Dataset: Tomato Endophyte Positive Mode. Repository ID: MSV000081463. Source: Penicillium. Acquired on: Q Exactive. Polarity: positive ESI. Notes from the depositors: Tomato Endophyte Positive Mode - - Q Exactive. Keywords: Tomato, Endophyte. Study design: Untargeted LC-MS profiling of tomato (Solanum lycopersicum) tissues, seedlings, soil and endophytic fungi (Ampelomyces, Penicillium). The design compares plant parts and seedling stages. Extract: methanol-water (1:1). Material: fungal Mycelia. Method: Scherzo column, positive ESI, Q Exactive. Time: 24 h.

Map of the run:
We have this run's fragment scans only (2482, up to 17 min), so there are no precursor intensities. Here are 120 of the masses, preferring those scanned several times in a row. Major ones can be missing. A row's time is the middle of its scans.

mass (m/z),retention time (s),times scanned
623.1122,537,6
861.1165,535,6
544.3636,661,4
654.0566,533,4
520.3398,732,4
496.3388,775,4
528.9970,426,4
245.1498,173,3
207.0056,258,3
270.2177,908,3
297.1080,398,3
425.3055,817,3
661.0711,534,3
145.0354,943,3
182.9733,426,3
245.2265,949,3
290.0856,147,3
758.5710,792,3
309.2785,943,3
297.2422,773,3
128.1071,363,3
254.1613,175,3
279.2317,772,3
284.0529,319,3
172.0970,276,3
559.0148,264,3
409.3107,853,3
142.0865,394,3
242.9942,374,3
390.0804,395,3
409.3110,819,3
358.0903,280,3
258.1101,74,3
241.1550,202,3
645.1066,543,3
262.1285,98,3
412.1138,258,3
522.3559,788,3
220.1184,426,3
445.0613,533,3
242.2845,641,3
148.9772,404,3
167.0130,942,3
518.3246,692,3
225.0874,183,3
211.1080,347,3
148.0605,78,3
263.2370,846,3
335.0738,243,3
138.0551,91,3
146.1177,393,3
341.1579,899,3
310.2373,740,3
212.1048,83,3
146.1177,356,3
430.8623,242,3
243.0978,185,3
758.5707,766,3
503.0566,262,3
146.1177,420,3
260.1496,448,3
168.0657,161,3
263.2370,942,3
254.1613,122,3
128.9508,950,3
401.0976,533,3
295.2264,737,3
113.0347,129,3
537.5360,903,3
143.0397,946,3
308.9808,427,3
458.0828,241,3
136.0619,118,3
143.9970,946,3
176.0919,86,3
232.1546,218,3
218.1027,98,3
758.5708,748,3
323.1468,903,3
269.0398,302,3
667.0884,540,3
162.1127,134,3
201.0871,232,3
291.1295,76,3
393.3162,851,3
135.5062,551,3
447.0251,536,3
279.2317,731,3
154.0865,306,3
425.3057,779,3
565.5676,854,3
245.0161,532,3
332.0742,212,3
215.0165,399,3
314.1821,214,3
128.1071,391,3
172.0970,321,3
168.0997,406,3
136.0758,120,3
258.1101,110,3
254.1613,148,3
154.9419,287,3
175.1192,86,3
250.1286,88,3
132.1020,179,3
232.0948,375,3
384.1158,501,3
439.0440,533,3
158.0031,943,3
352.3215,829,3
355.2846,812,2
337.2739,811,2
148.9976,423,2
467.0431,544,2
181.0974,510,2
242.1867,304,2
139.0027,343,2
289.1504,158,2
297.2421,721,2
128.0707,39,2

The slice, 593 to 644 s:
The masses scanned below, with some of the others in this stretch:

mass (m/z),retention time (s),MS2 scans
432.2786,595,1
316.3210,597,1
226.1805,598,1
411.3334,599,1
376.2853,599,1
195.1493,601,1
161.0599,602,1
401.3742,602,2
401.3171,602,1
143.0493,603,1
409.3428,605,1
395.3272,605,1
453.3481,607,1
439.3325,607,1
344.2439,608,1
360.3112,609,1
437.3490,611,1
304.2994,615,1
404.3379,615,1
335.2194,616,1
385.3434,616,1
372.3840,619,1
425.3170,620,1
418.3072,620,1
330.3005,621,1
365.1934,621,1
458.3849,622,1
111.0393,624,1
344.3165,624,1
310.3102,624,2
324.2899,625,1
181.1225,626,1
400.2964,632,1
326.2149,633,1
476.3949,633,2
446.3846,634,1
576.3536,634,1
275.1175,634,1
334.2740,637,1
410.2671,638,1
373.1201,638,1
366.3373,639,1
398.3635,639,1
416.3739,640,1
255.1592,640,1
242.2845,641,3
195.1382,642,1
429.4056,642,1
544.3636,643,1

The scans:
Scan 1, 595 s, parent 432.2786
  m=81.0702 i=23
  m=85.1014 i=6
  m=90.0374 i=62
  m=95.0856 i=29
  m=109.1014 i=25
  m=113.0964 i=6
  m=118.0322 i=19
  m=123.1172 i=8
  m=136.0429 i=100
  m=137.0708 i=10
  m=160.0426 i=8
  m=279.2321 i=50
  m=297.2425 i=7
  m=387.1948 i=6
Formula candidates: C22H42NO5S+ 0.88. Top candidate: [M+H]+ of C22H41NO5S. If C22H42NO5S+: fragments: 297.2425 C18H33O3+, 279.2321 C18H31O2+, 160.0426 C6H10NO2S+, 136.0429 C4H10NO2S+, 123.1172 C9H15+, 118.0322 C4H8NOS+, 113.0964 C7H13O+, 109.1014 C8H13+, 95.0856 C7H11+, 90.0374 C3H8NS+, 85.1014 C6H13+, 81.0702 C6H9+.

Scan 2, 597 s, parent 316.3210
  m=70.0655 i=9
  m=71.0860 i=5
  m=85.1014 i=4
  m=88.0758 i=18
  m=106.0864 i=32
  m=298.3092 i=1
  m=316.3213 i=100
The ion is C19H42NO2+.
Peak formulas, by exact mass: 71.0860 C5H11+ | 85.1014 C6H13+ | 316.3213 precursor

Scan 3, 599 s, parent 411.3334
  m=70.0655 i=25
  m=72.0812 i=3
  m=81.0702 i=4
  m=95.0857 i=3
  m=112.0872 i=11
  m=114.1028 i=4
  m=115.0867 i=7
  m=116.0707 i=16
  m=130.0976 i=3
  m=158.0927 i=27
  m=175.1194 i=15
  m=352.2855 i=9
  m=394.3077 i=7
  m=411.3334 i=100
A weak lead: FA 16:1 amide of arginine, C22H42N4O3, [M+H]+.
Peak formulas, by exact mass: 70.0655 C4H8N+ | 72.0812 C4H10N+ | 81.0702 C6H9+ | 95.0857 C7H11+ | 112.0872 C5H10N3+ | 114.1028 C5H12N3+ | 115.0867 C5H11N2O+ | 116.0707 C5H10NO2+ | 130.0976 C5H12N3O+ | 158.0927 C6H12N3O2+ | 175.1194 C6H15N4O2+ | 352.2855 C21H38NO3+ (CH5N3 lost) | 394.3077 C22H40N3O3+ (NH3 lost) | 411.3334 precursor

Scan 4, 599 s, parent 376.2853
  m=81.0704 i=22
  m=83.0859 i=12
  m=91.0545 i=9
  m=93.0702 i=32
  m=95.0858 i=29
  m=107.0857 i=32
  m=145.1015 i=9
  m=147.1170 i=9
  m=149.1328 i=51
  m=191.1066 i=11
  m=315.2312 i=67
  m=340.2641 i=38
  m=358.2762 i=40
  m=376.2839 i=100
The ion is C23H38NO3+.
Peak formulas, by exact mass: 81.0704 C6H9+ | 83.0859 C6H11+ | 91.0545 C7H7+ | 93.0702 C7H9+ | 95.0858 C7H11+ | 107.0857 C8H11+ | 145.1015 C11H13+ | 147.1170 C11H15+ | 149.1328 C11H17+ | 191.1066 C12H15O2+ | 315.2312 C21H31O2+ (C2H7NO lost) | 340.2641 C23H34NO+ (2 H2O lost) | 358.2762 C23H36NO2+ (H2O lost) | 376.2839 precursor

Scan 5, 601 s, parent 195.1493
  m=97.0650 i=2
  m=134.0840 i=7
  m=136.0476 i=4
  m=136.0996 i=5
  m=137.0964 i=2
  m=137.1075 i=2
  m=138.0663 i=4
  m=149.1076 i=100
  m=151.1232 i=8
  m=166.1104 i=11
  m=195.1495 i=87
Ion formula probably C11H19N2O+.
Peak formulas, by exact mass: 149.1076 C9H13N2+ (C2H6O lost) | 151.1232 C9H15N2+ (C2H4O lost) | 166.1104 C9H14N2O+• | 195.1495 precursor

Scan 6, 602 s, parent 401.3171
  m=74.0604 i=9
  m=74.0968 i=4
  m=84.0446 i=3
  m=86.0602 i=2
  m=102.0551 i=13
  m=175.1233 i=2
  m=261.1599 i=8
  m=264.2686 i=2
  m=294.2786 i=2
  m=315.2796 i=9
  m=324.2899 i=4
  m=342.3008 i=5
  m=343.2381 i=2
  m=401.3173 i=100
Formula candidates: C25H41N2O2+ 0.56. Top candidate: [M+H]+ of C25H40N2O2. If C25H41N2O2+: fragment formulas: 343.2381 C21H31N2O2+, 324.2899 C20H38NO2+, 315.2796 C21H35N2+, 294.2786 C19H36NO+, 264.2686 C18H34N+, 261.1599 C15H21N2O2+, 175.1233 C11H15N2+, 102.0551 C4H8NO2+, 86.0602 C4H8NO+, 84.0446 C4H6NO+, 74.0968 C4H12N+, 74.0604 C3H8NO+.

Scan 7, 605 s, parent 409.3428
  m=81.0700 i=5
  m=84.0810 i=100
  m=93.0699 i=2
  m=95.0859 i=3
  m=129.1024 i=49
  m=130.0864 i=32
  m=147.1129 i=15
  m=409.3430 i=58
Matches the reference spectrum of FA 18:2 amide of lysine: C24H44N2O3, ion [M+H]+. Compound class: N-acyl amide.
Peak formulas, by exact mass: 81.0700 C6H9+ | 84.0810 C5H10N+ | 93.0699 C7H9+ | 95.0859 C7H11+ | 129.1024 C6H13N2O+ | 130.0864 C6H12NO2+ | 147.1129 C6H15N2O2+ | 409.3430 precursor

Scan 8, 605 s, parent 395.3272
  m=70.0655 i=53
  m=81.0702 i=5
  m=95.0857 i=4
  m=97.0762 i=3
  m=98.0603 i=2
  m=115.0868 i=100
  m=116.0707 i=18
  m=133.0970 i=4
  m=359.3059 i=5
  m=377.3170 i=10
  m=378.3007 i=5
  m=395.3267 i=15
C23H43N2O3+; most likely C23H42N2O3 as [M+H]+. No structure assigned. Likely class: Carboxylic acids and derivatives.
Peak formulas, by exact mass: 70.0655 C4H8N+ | 81.0702 C6H9+ | 115.0868 C5H11N2O+ | 116.0707 C5H10NO2+ | 133.0970 C5H13N2O2+ | 359.3059 C23H39N2O+ (2 H2O lost) | 377.3170 C23H41N2O2+ (H2O lost) | 378.3007 C23H40NO3+ (NH3 lost) | 395.3267 precursor

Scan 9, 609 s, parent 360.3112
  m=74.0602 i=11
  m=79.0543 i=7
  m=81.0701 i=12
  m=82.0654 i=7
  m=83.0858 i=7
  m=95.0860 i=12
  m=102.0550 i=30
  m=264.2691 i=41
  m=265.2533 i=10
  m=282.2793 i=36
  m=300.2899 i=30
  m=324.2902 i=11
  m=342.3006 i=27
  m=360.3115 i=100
C20H42NO4+; most likely C20H41NO4 as [M+H]+. No structure assigned.
Peak formulas, by exact mass: 74.0602 C3H8NO+ | 79.0543 C6H7+ | 81.0701 C6H9+ | 82.0654 C5H8N+ | 83.0858 C6H11+ | 95.0860 C7H11+ | 102.0550 C4H8NO2+ | 264.2691 C18H34N+ | 265.2533 C18H33O+ | 282.2793 C18H36NO+ (C2H6O3 lost) | 300.2899 C18H38NO2+ (C2H4O2 lost) | 324.2902 C20H38NO2+ (2 H2O lost) | 342.3006 C20H40NO3+ (H2O lost) | 360.3115 precursor
Chance of each structure for C20H41NO4 [M+H]+: [(2S,3S,4R)-2-amino-3,4-dihydroxyoctadecyl] acetate, CCCCCCCCCCCCCCC(O)C(O)C(N)COC(C)=O 28% | not listed 72%

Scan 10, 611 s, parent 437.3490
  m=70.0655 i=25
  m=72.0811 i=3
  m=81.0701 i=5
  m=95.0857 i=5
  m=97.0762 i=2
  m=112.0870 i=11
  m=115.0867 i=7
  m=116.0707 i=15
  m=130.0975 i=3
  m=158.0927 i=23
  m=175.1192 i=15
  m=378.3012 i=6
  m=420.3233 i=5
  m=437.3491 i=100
C24H45N4O3+; most likely C24H44N4O3 as [M+H]+. No structure assigned. Likely class: Carboxylic acids and derivatives.
Peak formulas, by exact mass: 70.0655 C4H8N+ | 72.0811 C4H10N+ | 81.0701 C6H9+ | 95.0857 C7H11+ | 97.0762 C5H9N2+ | 112.0870 C5H10N3+ | 115.0867 C5H11N2O+ | 116.0707 C5H10NO2+ | 130.0975 C5H12N3O+ | 158.0927 C6H12N3O2+ | 175.1192 C6H15N4O2+ | 378.3012 C23H40NO3+ (CH5N3 lost) | 420.3233 C24H42N3O3+ (NH3 lost) | 437.3491 precursor

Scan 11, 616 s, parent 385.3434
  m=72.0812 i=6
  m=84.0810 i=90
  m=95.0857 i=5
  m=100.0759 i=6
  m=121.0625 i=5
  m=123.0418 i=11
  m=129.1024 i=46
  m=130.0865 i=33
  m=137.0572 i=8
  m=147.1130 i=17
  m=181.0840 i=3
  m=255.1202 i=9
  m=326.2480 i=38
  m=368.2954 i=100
The ion is C22H45N2O3+. Likely class: Carboxylic acids and derivatives.
Peak formulas, by exact mass: 72.0812 C4H10N+ | 84.0810 C5H10N+ | 95.0857 C7H11+ | 100.0759 C5H10NO+ | 129.1024 C6H13N2O+ | 130.0865 C6H12NO2+ | 147.1130 C6H15N2O2+

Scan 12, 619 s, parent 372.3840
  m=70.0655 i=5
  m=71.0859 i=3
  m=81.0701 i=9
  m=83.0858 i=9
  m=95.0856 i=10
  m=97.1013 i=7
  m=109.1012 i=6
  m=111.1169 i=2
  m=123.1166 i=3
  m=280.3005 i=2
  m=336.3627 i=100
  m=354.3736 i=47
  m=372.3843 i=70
C23H50NO2+; most likely C23H49NO2 as [M+H]+. No structure assigned.
Peak formulas, by exact mass: 70.0655 C4H8N+ | 81.0701 C6H9+ | 83.0858 C6H11+ | 95.0856 C7H11+ | 97.1013 C7H13+ | 109.1012 C8H13+ | 336.3627 C23H46N+ (2 H2O lost) | 354.3736 C23H48NO+ (H2O lost) | 372.3843 precursor

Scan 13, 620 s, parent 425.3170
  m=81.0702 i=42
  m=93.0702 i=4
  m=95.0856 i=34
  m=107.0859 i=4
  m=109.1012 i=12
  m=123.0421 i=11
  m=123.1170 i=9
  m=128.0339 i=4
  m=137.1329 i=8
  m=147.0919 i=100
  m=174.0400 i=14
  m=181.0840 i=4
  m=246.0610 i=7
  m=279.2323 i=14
Ion formula probably C27H41N2O2+.
Peak formulas, by exact mass: 81.0702 C6H9+ | 95.0856 C7H11+ | 107.0859 C8H11+ | 109.1012 C8H13+ | 123.1170 C9H15+ | 137.1329 C10H17+ | 147.0919 C9H11N2+ | 279.2323 C18H31O2+

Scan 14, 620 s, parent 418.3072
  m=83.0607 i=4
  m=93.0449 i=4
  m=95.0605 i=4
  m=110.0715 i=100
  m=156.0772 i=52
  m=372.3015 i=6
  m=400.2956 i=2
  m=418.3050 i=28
C24H40N3O3+; most likely C24H39N3O3 as [M+H]+. No structure assigned. Likely class: Carboxylic acids and derivatives.
Peak formulas, by exact mass: 95.0605 C5H7N2+ | 110.0715 C5H8N3+ | 156.0772 C6H10N3O2+ | 372.3015 C23H38N3O+ (CH2O2 lost) | 418.3050 precursor

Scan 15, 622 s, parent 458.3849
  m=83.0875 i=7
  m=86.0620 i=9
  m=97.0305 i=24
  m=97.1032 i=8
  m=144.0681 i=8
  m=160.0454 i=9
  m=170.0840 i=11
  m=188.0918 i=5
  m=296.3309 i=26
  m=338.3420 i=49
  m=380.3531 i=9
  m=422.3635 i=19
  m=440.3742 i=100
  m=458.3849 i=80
Ion formula probably C26H52NO5+. Another ion of the same compound would help confirm this.
Peak formulas, by exact mass: 188.0918 C8H14NO4+ | 296.3309 C20H42N+ | 338.3420 C22H44NO+ | 380.3531 C24H46NO2+ (C2H6O3 lost) | 422.3635 C26H48NO3+ (2 H2O lost) | 440.3742 C26H50NO4+ (H2O lost) | 458.3849 precursor

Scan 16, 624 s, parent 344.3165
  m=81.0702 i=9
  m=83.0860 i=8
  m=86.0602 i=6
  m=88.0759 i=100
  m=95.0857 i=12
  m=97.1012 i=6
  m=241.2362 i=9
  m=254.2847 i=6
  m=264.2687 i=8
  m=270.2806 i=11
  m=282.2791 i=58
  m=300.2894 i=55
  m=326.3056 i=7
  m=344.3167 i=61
The ion is C20H42NO3+.
Peak formulas, by exact mass: 81.0702 C6H9+ | 83.0860 C6H11+ | 86.0602 C4H8NO+ | 88.0759 C4H10NO+ | 95.0857 C7H11+ | 97.1012 C7H13+ | 254.2847 C17H36N+ (C3H6O3 lost) | 264.2687 C18H34N+ | 270.2806 C17H36NO+ (C3H6O2 lost) | 282.2791 C18H36NO+ (C2H6O2 lost) | 300.2894 C18H38NO2+ (C2H4O lost) | 326.3056 C20H40NO2+ (H2O lost) | 344.3167 precursor

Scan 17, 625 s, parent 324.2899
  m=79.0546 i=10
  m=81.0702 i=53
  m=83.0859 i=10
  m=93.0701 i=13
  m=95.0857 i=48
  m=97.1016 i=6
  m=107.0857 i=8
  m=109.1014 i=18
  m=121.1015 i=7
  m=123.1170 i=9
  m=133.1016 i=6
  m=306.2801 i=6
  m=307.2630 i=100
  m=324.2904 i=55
The ion is C20H38NO2+.
Peak formulas, by exact mass: 79.0546 C6H7+ | 81.0702 C6H9+ | 83.0859 C6H11+ | 93.0701 C7H9+ | 95.0857 C7H11+ | 97.1016 C7H13+ | 107.0857 C8H11+ | 109.1014 C8H13+ | 121.1015 C9H13+ | 123.1170 C9H15+ | 133.1016 C10H13+ | 306.2801 C20H36NO+ (H2O lost) | 307.2630 C20H35O2+ (NH3 lost) | 324.2904 precursor

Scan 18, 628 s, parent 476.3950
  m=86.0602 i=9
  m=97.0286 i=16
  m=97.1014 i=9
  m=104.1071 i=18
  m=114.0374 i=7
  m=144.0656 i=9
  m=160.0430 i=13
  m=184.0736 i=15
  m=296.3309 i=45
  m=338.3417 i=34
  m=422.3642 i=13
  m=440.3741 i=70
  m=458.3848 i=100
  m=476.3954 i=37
C26H54NO6+; most likely C26H53NO6 as [M+H]+. No structure assigned.
Peak formulas, by exact mass: 86.0602 C4H8NO+ | 97.0286 C5H5O2+ | 97.1014 C7H13+ | 104.1071 C5H14NO+ | 144.0656 C6H10NO3+ | 296.3309 C20H42N+ | 338.3417 C22H44NO+ | 422.3642 C26H48NO3+ (3 H2O lost) | 440.3741 C26H50NO4+ (2 H2O lost) | 458.3848 C26H52NO5+ (H2O lost) | 476.3954 precursor
Chance of each structure for C26H53NO6 [M+H]+: CCCCCCCCCCCCCCCCCC(O)C(C)NC(C=O)C(O)C(O)C(O)CO (in silico) 10% | CCCCCCCCCCCCCCCCCCC(O)CNC(C=O)C(O)C(O)C(O)CO (in silico) 4% | not listed 86%

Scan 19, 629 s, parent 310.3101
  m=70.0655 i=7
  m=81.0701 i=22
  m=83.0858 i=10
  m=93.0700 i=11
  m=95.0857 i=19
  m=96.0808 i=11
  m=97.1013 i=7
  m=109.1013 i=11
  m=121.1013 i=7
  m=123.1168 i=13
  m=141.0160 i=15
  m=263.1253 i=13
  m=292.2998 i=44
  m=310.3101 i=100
The ion is C20H40NO+.
Peak formulas, by exact mass: 70.0655 C4H8N+ | 81.0701 C6H9+ | 83.0858 C6H11+ | 93.0700 C7H9+ | 95.0857 C7H11+ | 96.0808 C6H10N+ | 97.1013 C7H13+ | 109.1013 C8H13+ | 121.1013 C9H13+ | 123.1168 C9H15+ | 292.2998 C20H38N+ (H2O lost) | 310.3101 precursor

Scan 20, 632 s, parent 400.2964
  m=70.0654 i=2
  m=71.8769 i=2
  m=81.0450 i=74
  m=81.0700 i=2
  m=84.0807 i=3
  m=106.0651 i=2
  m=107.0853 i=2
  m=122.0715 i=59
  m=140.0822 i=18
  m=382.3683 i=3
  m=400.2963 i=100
Ion formula probably C24H38N3O2+.
Peak formulas, by exact mass: 81.0450 C4H5N2+ | 84.0807 C5H10N+ | 122.0715 C6H8N3+ | 140.0822 C6H10N3O+ | 400.2963 precursor
Chance of each structure for C24H37N3O2 [M+H]+: CN1CC2C3CCC4CC(C)(O)CCC4C3CCC2(C)C1C(=O)Cn1cccn1 39% | not listed 61%

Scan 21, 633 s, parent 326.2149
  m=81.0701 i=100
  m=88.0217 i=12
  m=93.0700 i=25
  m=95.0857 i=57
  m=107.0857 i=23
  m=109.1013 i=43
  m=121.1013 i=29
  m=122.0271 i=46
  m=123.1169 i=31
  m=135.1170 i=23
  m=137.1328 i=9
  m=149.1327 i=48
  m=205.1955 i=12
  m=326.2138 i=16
[M+H]+ of C18H31NO2S; best candidate, uncertain: S-farnesylcysteine, CC(C)=CCCC(C)=CCCC(C)=CCSCC(N)C(=O)O. Likely class: Prenol lipids.
Peak formulas, by exact mass: 81.0701 C6H9+ | 88.0217 C3H6NS+ | 93.0700 C7H9+ | 95.0857 C7H11+ | 107.0857 C8H11+ | 109.1013 C8H13+ | 121.1013 C9H13+ | 122.0271 C3H8NO2S+ | 123.1169 C9H15+ | 135.1170 C10H15+ | 137.1328 C10H17+ | 149.1327 C11H17+ | 205.1955 C15H25+ | 326.2138 precursor
Chance of each structure for C18H31NO2S [M+H]+: S-farnesylcysteine, CC(C)=CCCC(C)=CCCC(C)=CCSCC(N)C(=O)O 70% | CC(C)=CCCC(C)=CCCC(C)=CCNC(CS)C(=O)O 8% | not listed 22%

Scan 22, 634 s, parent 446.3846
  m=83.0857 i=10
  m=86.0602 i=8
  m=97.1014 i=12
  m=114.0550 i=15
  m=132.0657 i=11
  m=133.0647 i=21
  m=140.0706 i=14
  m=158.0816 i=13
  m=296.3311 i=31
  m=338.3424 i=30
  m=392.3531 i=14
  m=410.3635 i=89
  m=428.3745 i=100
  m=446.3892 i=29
C25H52NO5+; most likely C25H51NO5 as [M+H]+. No structure assigned.
Peak formulas, by exact mass: 83.0857 C6H11+ | 86.0602 C4H8NO+ | 97.1014 C7H13+ | 114.0550 C5H8NO2+ | 132.0657 C5H10NO3+ | 133.0647 C9H9O+ | 140.0706 C7H10NO2+ | 158.0816 C7H12NO3+ | 296.3311 C20H42N+ | 338.3424 C22H44NO+ | 392.3531 C25H46NO2+ (3 H2O lost) | 410.3635 C25H48NO3+ (2 H2O lost) | 428.3745 C25H50NO4+ (H2O lost) | 446.3892 precursor

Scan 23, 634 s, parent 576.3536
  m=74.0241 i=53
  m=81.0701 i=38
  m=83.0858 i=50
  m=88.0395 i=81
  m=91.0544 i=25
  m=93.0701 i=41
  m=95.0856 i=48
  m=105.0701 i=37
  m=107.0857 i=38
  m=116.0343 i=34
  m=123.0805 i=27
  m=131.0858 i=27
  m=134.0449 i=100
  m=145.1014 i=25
C32H50NO8+; most likely C32H49NO8 as [M+H]+. No structure assigned.
Peak formulas, by exact mass: 74.0241 C2H4NO2+ | 81.0701 C6H9+ | 83.0858 C6H11+ | 88.0395 C3H6NO2+ | 91.0544 C7H7+ | 93.0701 C7H9+ | 95.0856 C7H11+ | 105.0701 C8H9+ | 107.0857 C8H11+ | 116.0343 C4H6NO3+ | 123.0805 C8H11O+ | 131.0858 C10H11+ | 134.0449 C4H8NO4+ | 145.1014 C11H13+

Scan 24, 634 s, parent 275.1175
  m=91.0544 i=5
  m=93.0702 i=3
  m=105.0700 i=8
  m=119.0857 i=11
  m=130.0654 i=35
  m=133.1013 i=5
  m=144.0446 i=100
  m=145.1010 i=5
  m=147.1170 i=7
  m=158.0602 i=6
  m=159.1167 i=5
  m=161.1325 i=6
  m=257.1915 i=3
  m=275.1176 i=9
Ion formula probably C18H15N2O+.
Peak formulas, by exact mass: 91.0544 C7H7+ | 105.0700 C8H9+ | 130.0654 C9H8N+ | 144.0446 C9H6NO+ | 158.0602 C10H8NO+ | 275.1176 precursor

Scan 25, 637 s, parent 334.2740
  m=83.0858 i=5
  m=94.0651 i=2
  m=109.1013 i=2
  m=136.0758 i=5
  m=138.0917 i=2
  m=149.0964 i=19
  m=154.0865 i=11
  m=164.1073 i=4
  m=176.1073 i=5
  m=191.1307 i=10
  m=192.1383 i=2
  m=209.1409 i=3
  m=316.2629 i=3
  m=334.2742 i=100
C21H36NO2+; most likely C21H35NO2 as [M+H]+. No structure assigned.
Peak formulas, by exact mass: 83.0858 C6H11+ | 94.0651 C6H8N+ | 109.1013 C8H13+ | 136.0758 C8H10NO+ | 138.0917 C8H12NO+ | 149.0964 C10H13O+ | 154.0865 C8H12NO2+ | 164.1073 C10H14NO+ | 176.1073 C11H14NO+ | 191.1307 C12H17NO+• | 192.1383 C12H18NO+ | 209.1409 C12H19NO2+• | 316.2629 C21H34NO+ (H2O lost) | 334.2742 precursor

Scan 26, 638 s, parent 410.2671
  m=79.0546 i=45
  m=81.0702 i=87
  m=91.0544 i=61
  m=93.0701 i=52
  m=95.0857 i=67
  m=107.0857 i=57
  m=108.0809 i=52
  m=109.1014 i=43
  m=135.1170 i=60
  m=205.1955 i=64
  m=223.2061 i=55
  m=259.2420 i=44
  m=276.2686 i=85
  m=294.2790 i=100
Small ions: 135.1170 C10H15+, 109.1014 C8H13+, 108.0809 C7H10N+, 107.0857 C8H11+, 95.0857 C7H11+, 93.0701 C7H9+, 91.0544 C7H7+, 81.0702 C6H9+, 79.0546 C6H7+. Formula candidates: C21H36N3O5+ 0.09.

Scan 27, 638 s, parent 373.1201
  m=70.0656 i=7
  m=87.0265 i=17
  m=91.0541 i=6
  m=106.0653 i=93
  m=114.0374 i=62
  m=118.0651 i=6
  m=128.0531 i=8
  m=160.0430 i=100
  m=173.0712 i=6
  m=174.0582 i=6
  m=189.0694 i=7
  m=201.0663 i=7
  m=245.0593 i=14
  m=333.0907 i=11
Small ions: 118.0651 C8H8N+, 106.0653 C7H8N+, 91.0541 C7H7+, 70.0656 C4H8N+. Formula candidates: C17H22N2NaO4S+ 0.10.

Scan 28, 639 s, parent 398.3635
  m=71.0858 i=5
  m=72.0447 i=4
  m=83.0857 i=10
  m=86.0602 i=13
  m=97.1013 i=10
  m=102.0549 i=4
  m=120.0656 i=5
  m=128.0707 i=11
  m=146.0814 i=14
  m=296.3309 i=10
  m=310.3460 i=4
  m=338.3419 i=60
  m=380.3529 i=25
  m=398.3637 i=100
The ion is C24H48NO3+.
Peak formulas, by exact mass: 71.0858 C5H11+ | 72.0447 C3H6NO+ | 83.0857 C6H11+ | 86.0602 C4H8NO+ | 97.1013 C7H13+ | 102.0549 C4H8NO2+ | 120.0656 C4H10NO3+ | 128.0707 C6H10NO2+ | 146.0814 C6H12NO3+ | 296.3309 C20H42N+ | 310.3460 C21H44N+ (C3H4O3 lost) | 338.3419 C22H44NO+ (C2H4O2 lost) | 380.3529 C24H46NO2+ (H2O lost) | 398.3637 precursor

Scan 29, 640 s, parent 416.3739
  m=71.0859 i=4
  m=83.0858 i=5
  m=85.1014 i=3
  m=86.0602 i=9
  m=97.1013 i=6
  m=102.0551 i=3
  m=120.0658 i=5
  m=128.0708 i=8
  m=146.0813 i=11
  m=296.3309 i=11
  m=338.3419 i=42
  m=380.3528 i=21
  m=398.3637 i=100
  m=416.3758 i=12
C24H50NO4+; most likely C24H49NO4 as [M+H]+. No structure assigned.
Peak formulas, by exact mass: 83.0858 C6H11+ | 86.0602 C4H8NO+ | 97.1013 C7H13+ | 120.0658 C4H10NO3+ | 128.0708 C6H10NO2+ | 146.0813 C6H12NO3+ | 296.3309 C20H42N+ | 338.3419 C22H44NO+ (C2H6O3 lost) | 380.3528 C24H46NO2+ (2 H2O lost) | 398.3637 C24H48NO3+ (H2O lost) | 416.3758 precursor

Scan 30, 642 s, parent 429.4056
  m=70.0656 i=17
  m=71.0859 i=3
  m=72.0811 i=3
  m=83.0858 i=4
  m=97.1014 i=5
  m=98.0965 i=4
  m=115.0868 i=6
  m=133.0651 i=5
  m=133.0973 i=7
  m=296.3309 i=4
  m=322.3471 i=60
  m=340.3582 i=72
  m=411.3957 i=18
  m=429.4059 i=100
C25H53N2O3+; most likely C25H52N2O3 as [M+H]+. No structure assigned.
Peak formulas, by exact mass: 70.0656 C4H8N+ | 71.0859 C5H11+ | 83.0858 C6H11+ | 97.1014 C7H13+ | 98.0965 C6H12N+ | 115.0868 C5H11N2O+ | 133.0651 C9H9O+ | 133.0973 C5H13N2O2+ | 296.3309 C20H42N+ | 322.3471 C22H44N+ | 340.3582 C22H46NO+ (C3H7NO2 lost) | 411.3957 C25H51N2O2+ (H2O lost) | 429.4059 precursor

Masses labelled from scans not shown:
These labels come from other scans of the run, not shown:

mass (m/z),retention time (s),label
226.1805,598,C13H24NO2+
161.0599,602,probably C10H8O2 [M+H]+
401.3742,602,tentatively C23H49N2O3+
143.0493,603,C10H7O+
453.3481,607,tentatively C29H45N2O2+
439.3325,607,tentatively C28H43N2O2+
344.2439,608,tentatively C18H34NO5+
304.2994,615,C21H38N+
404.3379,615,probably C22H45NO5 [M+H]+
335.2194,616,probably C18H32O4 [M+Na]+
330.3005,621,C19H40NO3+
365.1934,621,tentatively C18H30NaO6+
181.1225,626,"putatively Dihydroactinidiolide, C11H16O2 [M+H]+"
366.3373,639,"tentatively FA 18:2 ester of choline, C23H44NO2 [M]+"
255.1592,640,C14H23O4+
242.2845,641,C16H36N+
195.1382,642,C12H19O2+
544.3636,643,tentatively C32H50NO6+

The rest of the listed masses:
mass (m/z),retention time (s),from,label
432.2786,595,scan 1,not assigned
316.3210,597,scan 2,C19H42NO2+
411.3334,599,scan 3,"tentatively FA 16:1 amide of arginine, C22H42N4O3 [M+H]+"
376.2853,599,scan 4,C23H38NO3+
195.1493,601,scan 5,tentatively C11H19N2O+
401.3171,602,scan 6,not assigned
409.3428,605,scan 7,"putatively FA 18:2 amide of lysine, C24H44N2O3 [M+H]+"
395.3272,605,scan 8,probably C23H42N2O3 [M+H]+
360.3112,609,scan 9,probably C20H41NO4 [M+H]+
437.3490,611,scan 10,probably C24H44N4O3 [M+H]+
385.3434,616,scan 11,C22H45N2O3+
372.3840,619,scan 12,probably C23H49NO2 [M+H]+
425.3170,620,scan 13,tentatively C27H41N2O2+
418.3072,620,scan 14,probably C24H39N3O3 [M+H]+
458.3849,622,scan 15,tentatively C26H52NO5+
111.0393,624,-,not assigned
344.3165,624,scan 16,C20H42NO3+
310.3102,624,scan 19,C20H40NO+
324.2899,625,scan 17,C20H38NO2+
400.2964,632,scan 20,tentatively C24H38N3O2+
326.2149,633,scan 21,"tentatively S-farnesylcysteine, C18H31NO2S [M+H]+"
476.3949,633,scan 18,probably C26H53NO6 [M+H]+
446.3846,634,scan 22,probably C25H51NO5 [M+H]+
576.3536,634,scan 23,probably C32H49NO8 [M+H]+
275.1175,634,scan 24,tentatively C18H15N2O+
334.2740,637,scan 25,probably C21H35NO2 [M+H]+
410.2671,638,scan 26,not assigned
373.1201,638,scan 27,not assigned
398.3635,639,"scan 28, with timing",probably [M+H-H2O]+ of the molecule that gives 416.3739 (C24H49NO4)
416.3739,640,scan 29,probably C24H49NO4 [M+H]+
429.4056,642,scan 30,probably C25H52N2O3 [M+H]+

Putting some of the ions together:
- At 640 s, 2 masses probably come from one molecule, C24H49NO4: 416.3739 [M+H]+ and 398.3635 [M+H-H2O]+.